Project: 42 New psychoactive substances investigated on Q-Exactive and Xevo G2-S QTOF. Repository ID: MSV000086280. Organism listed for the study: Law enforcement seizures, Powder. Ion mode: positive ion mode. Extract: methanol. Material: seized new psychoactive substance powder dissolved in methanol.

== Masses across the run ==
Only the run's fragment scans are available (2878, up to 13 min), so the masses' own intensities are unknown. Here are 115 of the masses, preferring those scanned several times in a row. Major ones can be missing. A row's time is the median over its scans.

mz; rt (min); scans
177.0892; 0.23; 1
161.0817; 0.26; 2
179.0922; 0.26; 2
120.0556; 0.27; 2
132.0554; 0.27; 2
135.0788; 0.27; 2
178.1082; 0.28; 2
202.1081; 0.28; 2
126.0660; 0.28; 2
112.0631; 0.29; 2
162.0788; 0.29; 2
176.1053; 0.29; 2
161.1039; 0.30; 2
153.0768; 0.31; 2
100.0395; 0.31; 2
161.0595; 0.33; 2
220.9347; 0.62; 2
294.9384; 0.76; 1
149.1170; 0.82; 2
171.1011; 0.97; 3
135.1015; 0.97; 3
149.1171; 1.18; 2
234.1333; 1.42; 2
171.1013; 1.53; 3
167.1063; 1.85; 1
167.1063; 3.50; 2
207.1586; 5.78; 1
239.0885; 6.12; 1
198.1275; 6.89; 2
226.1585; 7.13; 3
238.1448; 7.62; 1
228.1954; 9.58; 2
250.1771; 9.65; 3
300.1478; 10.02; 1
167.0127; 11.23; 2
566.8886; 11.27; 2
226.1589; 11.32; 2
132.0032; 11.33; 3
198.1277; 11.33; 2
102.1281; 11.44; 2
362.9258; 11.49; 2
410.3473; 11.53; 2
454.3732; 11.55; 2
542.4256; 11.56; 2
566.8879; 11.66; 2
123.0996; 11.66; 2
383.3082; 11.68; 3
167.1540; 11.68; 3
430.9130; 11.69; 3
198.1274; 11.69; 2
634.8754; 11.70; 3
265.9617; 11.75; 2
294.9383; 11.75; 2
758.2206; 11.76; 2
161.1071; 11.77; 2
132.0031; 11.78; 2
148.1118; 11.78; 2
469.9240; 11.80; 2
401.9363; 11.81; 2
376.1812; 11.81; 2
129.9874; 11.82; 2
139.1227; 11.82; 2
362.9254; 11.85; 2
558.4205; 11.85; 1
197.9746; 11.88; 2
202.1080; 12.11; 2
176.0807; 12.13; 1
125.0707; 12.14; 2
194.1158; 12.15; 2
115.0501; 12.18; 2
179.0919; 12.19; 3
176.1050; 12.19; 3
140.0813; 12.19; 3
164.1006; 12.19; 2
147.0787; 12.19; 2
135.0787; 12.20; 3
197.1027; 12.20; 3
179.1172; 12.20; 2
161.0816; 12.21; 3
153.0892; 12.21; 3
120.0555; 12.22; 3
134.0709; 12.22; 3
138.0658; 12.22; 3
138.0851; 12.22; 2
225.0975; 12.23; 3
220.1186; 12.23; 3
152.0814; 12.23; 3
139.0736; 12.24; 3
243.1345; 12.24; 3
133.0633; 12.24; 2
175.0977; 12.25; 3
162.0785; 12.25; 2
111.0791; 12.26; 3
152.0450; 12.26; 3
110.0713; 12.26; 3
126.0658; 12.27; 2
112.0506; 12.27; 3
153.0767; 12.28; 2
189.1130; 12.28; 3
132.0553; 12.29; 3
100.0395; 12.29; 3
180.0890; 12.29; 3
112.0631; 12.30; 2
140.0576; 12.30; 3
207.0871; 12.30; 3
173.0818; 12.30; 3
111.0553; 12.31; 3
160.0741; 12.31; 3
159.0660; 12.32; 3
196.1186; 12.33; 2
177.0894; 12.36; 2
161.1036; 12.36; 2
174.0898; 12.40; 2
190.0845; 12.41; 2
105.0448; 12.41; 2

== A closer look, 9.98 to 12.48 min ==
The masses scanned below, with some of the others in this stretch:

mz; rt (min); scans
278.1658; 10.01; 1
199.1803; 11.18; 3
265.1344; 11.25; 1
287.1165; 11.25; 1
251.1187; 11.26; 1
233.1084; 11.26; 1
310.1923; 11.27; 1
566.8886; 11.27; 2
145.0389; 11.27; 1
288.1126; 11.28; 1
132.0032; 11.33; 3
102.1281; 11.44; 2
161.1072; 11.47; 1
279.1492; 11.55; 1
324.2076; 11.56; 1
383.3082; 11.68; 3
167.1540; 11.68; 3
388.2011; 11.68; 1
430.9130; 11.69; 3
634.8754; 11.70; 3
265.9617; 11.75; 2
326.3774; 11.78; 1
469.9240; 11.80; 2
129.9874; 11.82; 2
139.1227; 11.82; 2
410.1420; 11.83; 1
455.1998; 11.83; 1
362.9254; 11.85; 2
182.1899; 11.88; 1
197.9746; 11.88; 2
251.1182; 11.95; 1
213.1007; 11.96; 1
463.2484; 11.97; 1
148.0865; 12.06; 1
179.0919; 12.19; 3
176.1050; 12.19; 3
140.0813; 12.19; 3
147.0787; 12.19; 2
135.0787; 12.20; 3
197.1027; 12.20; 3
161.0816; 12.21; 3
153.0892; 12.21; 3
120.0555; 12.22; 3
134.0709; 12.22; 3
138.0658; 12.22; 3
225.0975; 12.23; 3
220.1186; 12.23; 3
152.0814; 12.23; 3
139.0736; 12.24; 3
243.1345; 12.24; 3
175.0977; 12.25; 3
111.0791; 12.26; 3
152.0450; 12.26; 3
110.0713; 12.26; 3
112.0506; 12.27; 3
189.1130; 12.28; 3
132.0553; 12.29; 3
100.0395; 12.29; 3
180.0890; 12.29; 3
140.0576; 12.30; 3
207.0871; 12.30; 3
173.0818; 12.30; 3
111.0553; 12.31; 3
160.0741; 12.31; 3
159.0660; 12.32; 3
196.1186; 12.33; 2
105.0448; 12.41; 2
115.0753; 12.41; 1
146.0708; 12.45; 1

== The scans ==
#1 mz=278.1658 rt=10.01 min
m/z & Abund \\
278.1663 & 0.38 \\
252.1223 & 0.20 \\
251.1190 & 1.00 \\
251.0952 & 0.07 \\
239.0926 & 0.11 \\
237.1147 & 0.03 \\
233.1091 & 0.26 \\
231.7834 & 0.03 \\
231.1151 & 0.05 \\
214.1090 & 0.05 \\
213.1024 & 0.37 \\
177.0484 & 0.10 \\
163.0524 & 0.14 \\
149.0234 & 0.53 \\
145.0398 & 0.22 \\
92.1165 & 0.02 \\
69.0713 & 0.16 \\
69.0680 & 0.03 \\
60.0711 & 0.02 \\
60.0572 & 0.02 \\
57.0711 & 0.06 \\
Precursor loses C2H7N to 233.1091. Fragments with one fitting formula: 69.0713 C5H9+, 57.0711 C4H9+.

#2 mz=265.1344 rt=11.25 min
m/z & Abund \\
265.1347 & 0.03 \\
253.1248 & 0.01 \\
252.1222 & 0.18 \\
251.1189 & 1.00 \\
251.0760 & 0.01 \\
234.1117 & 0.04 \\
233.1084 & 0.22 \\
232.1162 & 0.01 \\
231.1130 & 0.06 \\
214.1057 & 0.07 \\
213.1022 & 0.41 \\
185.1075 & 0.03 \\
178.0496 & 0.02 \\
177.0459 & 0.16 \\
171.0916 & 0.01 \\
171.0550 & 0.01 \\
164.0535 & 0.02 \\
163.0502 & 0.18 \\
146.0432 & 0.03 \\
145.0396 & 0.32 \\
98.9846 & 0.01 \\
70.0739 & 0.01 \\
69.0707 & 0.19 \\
Precursor loses CH4O to 233.1084. Fragments with one fitting formula: 69.0707 C5H9+. Candidate ion formulas, none certain: C17H17N2O+ 0.36.

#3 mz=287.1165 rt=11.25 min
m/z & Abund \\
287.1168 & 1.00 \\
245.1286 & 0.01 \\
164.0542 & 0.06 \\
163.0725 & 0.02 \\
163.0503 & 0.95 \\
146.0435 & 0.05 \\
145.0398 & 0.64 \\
Candidate ion formulas, none certain: C11H19N4O3S+ 0.15.

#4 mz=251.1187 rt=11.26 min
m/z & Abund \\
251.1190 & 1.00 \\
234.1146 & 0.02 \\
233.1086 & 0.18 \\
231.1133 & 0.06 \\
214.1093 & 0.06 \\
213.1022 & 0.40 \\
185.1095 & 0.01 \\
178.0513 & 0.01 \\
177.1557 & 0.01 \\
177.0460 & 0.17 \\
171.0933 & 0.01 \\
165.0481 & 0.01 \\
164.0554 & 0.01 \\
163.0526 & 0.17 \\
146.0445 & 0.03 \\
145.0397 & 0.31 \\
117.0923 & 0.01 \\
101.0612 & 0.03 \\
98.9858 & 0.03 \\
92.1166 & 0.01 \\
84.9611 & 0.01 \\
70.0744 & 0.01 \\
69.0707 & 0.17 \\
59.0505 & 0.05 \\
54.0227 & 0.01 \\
Precursor loses H2O to 233.1086. Candidate ion formulas, none certain: C16H15N2O+ 0.84. Top candidate: [M+H]+ of C16H14N2O. Under C16H15N2O+: fragments: 233.1086 C16H13N2+, 213.1022 C13H13N2O+, 145.0397 C8H5N2O+, 69.0707 C5H9+, 59.0505 C3H7O+.

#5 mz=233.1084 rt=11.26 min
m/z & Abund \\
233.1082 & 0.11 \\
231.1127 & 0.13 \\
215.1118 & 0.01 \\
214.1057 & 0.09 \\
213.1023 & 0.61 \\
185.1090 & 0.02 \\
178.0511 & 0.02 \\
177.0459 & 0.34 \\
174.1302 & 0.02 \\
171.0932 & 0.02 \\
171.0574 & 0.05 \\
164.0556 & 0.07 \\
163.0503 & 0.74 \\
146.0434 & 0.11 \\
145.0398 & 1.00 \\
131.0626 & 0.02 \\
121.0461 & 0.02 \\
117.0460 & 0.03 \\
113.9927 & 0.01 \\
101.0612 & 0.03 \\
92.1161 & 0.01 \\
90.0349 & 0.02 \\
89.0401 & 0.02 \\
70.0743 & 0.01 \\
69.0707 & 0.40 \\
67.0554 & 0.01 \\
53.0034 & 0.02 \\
Precursor loses HF to 213.1023, C4H8 to 177.0459. Fragments with one fitting formula: 69.0707 C5H9+.

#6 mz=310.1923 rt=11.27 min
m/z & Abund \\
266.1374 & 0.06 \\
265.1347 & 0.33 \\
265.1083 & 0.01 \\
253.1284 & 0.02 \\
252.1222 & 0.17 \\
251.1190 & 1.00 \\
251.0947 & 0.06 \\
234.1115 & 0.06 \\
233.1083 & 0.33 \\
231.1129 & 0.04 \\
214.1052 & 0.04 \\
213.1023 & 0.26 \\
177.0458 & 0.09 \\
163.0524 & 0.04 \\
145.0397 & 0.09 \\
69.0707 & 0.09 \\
Precursor loses C2H7N to 265.1347, C3H9N to 251.1190. Candidate ion formulas, none certain: C18H29ClNO+ 0.50; C19H24N3O+ 0.19. Top candidate: [M+H]+ of C18H28ClNO. Under C18H29ClNO+: assigned ions: 265.1347 C16H22ClO+, 251.1190 C15H20ClO+, 233.1083 C15H18Cl+, 69.0707 C5H9+.

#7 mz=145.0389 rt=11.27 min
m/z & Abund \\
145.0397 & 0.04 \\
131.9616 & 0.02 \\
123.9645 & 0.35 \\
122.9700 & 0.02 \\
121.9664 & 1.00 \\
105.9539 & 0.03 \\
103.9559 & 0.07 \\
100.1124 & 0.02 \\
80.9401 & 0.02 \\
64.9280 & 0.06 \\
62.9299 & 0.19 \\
Likely inorganic or metal-containing ion. Estimated probability 0.80.

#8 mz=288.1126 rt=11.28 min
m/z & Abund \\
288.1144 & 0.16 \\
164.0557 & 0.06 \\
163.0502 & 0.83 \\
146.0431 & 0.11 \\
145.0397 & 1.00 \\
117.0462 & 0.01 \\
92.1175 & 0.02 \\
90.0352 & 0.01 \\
C15H20ClNNaO+; most likely C15H20ClNO as [M+Na]+. No structure assigned. This ion alone may not settle the call. Estimated probability 0.78.
Annotated peaks:
145.0397 C5H11ClNaO+
288.1144 C15H20ClNNaO+ (precursor)

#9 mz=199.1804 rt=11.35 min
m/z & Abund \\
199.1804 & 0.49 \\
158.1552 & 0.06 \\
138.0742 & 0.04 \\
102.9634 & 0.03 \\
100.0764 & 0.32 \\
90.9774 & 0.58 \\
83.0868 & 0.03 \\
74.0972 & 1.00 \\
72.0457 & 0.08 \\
C11H23N2O+; most likely C11H22N2O as [M+H]+. No structure assigned. Estimated probability 0.98. Class: Organic carbonic acids and derivatives.
Ranked candidates for C11H22N2O [M+H]+:
3-cyclohexyl-1,1-diethylurea, CCN(CC)C(=O)NC1CCCCC1: 0.29
something else: 0.71
Annotated peaks:
72.0457 C3H6NO+
74.0972 C4H12N+
100.0764 C5H10NO+ (C6H13N lost)
158.1552 C9H20NO+ (C2H3N lost)
199.1804 C11H23N2O+ (precursor)

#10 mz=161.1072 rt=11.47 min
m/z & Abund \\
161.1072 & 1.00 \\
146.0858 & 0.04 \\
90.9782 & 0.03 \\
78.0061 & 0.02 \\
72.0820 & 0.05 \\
Ion formula C10H13N2+; adduct and structure open. Estimated probability 0.94.
Annotated peaks:
72.0820 C4H10N+ (C6H3N lost)
161.1072 C10H13N2+ (precursor)

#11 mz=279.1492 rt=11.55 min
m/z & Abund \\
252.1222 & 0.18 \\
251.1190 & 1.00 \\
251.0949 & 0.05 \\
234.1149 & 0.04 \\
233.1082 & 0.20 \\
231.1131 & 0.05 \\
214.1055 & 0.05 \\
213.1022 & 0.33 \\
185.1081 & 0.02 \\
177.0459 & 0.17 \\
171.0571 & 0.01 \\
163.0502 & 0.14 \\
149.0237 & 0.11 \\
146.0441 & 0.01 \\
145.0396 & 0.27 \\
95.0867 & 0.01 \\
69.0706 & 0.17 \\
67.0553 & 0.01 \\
Precursor loses C2H4 to 251.1190, C2H6O to 233.1082. Candidate ion formulas, none certain: C18H19N2O+ 0.90. Top candidate: [M+H]+ of C18H18N2O. Under C18H19N2O+: assigned product ions: 251.1190 C16H15N2O+, 233.1082 C16H13N2+, 213.1022 C13H13N2O+, 145.0396 C8H5N2O+, 69.0706 C5H9+.

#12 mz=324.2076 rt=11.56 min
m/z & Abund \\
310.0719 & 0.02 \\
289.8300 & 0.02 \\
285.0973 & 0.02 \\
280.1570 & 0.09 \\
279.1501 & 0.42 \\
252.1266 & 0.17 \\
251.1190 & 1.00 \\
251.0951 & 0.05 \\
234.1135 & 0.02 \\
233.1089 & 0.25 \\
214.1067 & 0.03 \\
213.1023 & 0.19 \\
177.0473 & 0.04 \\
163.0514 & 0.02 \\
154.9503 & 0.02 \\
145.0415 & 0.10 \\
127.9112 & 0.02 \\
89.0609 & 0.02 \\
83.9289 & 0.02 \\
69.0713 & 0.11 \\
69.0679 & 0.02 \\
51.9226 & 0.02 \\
Precursor loses C2H7N to 279.1501. Candidate ion formulas, none certain: C20H26N3O+ 0.83. Top candidate: [M+H]+ of C20H25N3O. Under C20H26N3O+: fragments: 279.1501 C18H19N2O+, 251.1190 C16H15N2O+, 213.1023 C13H13N2O+, 145.0415 C8H5N2O+, 69.0713 C5H9+.

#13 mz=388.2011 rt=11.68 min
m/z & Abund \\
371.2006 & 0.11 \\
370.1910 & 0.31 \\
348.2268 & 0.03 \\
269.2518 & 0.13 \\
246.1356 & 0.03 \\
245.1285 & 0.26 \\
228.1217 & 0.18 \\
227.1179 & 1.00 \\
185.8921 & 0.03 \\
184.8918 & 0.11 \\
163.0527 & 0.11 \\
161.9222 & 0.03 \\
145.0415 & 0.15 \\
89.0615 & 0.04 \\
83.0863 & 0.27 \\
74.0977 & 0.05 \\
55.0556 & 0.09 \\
Precursor loses H2O to 370.1910. Fragments with one fitting formula: 83.0863 C6H11+, 74.0977 C4H12N+, 55.0556 C4H7+.

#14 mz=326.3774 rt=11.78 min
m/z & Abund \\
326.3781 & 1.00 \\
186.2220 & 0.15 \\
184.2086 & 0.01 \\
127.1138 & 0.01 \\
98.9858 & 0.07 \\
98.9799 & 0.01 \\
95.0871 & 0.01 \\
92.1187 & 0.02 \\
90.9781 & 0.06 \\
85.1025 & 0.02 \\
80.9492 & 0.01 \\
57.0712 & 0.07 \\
Ion formula C22H48N+; adduct and structure open. Estimated probability 1.00. Class: Organonitrogen compounds.
Annotated peaks:
57.0712 C4H9+
85.1025 C6H13+
186.2220 C12H28N+
326.3781 C22H48N+ (precursor)

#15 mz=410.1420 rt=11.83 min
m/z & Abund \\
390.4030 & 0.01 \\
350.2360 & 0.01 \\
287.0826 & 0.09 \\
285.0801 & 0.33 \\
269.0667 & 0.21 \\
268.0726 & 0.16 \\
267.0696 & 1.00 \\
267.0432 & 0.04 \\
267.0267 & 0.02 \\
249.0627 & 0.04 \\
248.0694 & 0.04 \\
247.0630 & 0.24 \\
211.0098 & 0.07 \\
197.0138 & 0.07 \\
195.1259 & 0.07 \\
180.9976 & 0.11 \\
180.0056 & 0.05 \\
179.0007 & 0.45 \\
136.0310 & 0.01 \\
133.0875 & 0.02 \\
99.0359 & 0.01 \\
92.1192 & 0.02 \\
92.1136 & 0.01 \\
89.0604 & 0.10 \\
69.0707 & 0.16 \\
Fragments with one fitting formula: 89.0604 C4H9O2+, 69.0707 C5H9+.

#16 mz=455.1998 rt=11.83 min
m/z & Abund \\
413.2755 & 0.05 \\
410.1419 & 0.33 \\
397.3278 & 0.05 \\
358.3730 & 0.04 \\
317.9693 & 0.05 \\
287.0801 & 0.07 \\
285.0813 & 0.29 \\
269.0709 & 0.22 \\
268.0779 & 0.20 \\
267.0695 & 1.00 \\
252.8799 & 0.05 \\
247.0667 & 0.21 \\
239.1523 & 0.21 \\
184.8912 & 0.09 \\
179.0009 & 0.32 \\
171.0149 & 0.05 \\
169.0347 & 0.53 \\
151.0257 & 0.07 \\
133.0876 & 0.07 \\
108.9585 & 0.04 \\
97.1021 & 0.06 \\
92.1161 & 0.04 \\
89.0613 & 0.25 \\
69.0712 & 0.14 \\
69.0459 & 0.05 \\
Precursor loses C2H7N to 410.1419. Fragments with one fitting formula: 97.1021 C7H13+, 89.0613 C4H9O2+, 69.0712 C5H9+, 69.0459 C3H5N2+. Commonly read as 89.0613 (polyethylene glycol unit), though other structures fit.

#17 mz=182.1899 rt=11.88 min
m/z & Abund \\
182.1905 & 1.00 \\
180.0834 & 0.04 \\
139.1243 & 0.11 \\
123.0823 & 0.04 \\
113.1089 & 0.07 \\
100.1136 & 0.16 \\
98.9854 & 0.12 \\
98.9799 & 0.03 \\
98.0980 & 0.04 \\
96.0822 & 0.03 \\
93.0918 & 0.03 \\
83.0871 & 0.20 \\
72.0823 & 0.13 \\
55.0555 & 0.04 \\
Ion formula C12H24N+; adduct and structure open. Estimated probability 0.99.
Annotated peaks:
55.0555 C4H7+
72.0823 C4H10N+
83.0871 C6H11+ (C6H13N lost)
96.0822 C6H10N+ (C6H14 lost)
98.0980 C6H12N+ (C6H12 lost)
100.1136 C6H14N+ (C6H10 lost)
182.1905 C12H24N+ (precursor)

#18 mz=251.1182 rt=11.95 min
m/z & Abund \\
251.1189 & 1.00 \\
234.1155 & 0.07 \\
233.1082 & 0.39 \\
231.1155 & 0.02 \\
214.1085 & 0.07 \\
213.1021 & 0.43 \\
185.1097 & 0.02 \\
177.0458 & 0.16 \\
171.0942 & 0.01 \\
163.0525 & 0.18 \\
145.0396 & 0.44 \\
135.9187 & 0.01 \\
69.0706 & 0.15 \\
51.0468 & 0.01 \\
Formula only (level 4): ion C16H15N2O+; adduct uncertain.
Annotated peaks:
69.0706 C5H9+
145.0396 C8H5N2O+
213.1021 C13H13N2O+ (C3H2 lost)
233.1082 C16H13N2+ (H2O lost)
251.1189 C16H15N2O+ (precursor)

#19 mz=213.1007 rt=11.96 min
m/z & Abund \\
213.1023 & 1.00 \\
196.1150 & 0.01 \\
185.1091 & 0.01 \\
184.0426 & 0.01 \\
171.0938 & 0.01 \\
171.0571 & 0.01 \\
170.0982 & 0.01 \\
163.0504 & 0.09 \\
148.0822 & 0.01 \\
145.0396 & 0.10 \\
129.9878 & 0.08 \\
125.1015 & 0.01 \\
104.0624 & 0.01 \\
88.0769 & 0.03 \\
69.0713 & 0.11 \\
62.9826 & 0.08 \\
Precursor loses C5H8 to 145.0396. Fragments with one fitting formula: 88.0769 C4H10NO+, 69.0713 C5H9+.

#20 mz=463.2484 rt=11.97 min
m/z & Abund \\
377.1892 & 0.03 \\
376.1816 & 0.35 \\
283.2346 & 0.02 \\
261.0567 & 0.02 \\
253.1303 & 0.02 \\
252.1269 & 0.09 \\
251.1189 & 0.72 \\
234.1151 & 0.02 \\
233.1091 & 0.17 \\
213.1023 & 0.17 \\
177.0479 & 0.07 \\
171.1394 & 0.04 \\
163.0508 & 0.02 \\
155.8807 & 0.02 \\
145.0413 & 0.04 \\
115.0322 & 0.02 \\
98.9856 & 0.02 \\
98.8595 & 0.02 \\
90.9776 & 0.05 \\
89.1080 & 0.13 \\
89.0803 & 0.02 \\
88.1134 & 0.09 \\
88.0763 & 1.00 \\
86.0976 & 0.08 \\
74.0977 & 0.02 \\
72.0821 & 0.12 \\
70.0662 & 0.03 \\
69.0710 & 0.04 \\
Fragments with one fitting formula: 89.1080 C4H13N2+, 88.1134 C5H14N+, 88.0763 C4H10NO+, 86.0976 C5H12N+, 72.0821 C4H10N+.

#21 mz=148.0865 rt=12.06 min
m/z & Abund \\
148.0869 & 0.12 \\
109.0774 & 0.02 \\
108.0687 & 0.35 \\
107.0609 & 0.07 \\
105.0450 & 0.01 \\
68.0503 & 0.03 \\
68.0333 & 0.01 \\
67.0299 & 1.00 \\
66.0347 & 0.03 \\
Ion formula C8H10N3+; adduct and structure open. Estimated probability 1.00.
Annotated peaks:
67.0299 C3H3N2+ (C5H7N lost)
107.0609 C6H7N2+ (C2H3N lost)
148.0869 C8H10N3+ (precursor)

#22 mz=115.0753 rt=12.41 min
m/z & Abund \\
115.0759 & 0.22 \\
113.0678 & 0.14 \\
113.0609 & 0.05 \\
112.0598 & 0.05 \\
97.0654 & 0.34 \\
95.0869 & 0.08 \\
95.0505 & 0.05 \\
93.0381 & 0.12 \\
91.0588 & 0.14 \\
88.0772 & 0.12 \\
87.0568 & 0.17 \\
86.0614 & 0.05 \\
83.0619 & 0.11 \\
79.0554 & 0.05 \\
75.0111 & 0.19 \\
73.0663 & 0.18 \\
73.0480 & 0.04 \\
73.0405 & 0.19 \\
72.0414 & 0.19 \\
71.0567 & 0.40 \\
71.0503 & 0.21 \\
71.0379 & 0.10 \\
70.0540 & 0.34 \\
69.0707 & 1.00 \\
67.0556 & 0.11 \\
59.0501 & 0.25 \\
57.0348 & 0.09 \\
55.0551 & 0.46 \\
C6H11O2+; most likely C6H10O2 as [M+H]+. No structure assigned. Estimated probability 0.98.
Annotated peaks:
55.0551 C4H7+ (C2H4O2 lost)
57.0348 C3H5O+ (C3H6O lost)
59.0501 C3H7O+ (C3H4O lost)
67.0556 C5H7+ (CH4O2 lost)
69.0707 C5H9+ (CH2O2 lost)
71.0503 C4H7O+ (C2H4O lost)
73.0663 C4H9O+ (C2H2O lost)
79.0554 C6H7+ (2 H2O lost)
97.0654 C6H9O+ (H2O lost)
115.0759 C6H11O2+ (precursor)

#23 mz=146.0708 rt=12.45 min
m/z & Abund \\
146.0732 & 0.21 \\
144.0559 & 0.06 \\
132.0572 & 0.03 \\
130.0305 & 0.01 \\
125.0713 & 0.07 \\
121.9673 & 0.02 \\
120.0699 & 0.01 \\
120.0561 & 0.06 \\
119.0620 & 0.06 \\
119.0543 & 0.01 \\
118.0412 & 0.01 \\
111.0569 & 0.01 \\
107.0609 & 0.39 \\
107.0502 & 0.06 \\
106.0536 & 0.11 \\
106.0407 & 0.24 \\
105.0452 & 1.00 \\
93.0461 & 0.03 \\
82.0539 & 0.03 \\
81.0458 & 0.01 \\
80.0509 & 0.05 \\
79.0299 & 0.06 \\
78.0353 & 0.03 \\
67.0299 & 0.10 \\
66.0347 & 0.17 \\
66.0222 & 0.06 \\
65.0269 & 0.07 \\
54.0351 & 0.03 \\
Ion formula C8H8N3+; adduct and structure open. Estimated probability 0.95.
Annotated peaks:
66.0347 C4H4N+ (C4H4N2 lost)
67.0299 C3H3N2+ (C5H5N lost)
79.0299 C4H3N2+ (C4H5N lost)
80.0509 C5H6N+ (C3H2N2 lost)
105.0452 C6H5N2+ (C2H3N lost)
106.0407 C5H4N3+ (C3H4 lost)
107.0609 C6H7N2+ (C2HN lost)
119.0620 C7H7N2+ (HCN lost)
120.0561 C6H6N3+ (C2H2 lost)
146.0732 C8H8N3+ (precursor)

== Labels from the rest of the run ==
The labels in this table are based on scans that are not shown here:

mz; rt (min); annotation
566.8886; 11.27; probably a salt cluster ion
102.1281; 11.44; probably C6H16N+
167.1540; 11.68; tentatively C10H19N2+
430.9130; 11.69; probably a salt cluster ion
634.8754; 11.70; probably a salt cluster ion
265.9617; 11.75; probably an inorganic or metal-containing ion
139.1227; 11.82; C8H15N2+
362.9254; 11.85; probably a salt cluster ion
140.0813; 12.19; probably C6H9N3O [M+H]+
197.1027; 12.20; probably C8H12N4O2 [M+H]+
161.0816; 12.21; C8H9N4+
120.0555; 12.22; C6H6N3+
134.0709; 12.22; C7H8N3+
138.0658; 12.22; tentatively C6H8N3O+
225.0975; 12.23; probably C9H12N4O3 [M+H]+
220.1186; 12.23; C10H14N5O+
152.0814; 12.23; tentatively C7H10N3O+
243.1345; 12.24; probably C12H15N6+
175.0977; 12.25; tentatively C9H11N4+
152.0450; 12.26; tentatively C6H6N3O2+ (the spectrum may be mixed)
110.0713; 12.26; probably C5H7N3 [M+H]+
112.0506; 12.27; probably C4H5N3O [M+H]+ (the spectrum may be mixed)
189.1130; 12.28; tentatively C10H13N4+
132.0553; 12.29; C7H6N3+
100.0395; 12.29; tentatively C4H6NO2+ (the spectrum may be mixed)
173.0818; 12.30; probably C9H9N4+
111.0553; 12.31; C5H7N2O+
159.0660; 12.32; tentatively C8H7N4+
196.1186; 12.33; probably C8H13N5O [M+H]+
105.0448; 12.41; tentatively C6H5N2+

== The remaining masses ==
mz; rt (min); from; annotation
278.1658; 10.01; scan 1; unknown
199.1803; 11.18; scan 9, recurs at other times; probably C11H22N2O [M+H]+ (perhaps background, or a peak's tail)
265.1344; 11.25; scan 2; unknown
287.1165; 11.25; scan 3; unknown
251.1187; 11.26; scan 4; unknown
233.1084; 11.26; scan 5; unknown
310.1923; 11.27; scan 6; unknown
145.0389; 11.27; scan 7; probably an inorganic or metal-containing ion
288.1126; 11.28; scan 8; probably C15H20ClNO [M+Na]+
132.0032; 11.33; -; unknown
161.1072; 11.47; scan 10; C10H13N2+
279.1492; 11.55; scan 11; unknown
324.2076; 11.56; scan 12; unknown
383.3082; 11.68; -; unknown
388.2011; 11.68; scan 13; unknown
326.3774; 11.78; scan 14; C22H48N+
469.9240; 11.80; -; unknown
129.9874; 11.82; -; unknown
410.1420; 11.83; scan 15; unknown
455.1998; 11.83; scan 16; unknown
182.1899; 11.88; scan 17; C12H24N+
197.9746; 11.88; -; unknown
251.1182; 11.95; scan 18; C16H15N2O+
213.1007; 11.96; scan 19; unknown
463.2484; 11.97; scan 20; unknown
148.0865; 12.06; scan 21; C8H10N3+
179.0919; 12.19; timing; probably [M+H-H2O]+ of the molecule that gives 197.1027 (C8H12N4O2)
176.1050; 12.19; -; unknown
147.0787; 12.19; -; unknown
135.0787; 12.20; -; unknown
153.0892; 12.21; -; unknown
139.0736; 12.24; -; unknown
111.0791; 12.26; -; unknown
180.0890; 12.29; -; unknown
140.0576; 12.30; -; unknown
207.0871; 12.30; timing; probably [M+H-H2O]+ of the molecule that gives 225.0975 (C9H12N4O3)
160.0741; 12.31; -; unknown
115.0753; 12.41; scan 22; probably C6H10O2 [M+H]+
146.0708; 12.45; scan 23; C8H8N3+

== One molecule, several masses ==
- At 12.20 min, 2 masses probably come from one molecule, C8H12N4O2: 197.1027 [M+H]+ and 179.0919 [M+H-H2O]+.
- At 12.23 min, 2 masses probably come from one molecule, C9H12N4O3: 225.0975 [M+H]+ and 207.0871 [M+H-H2O]+.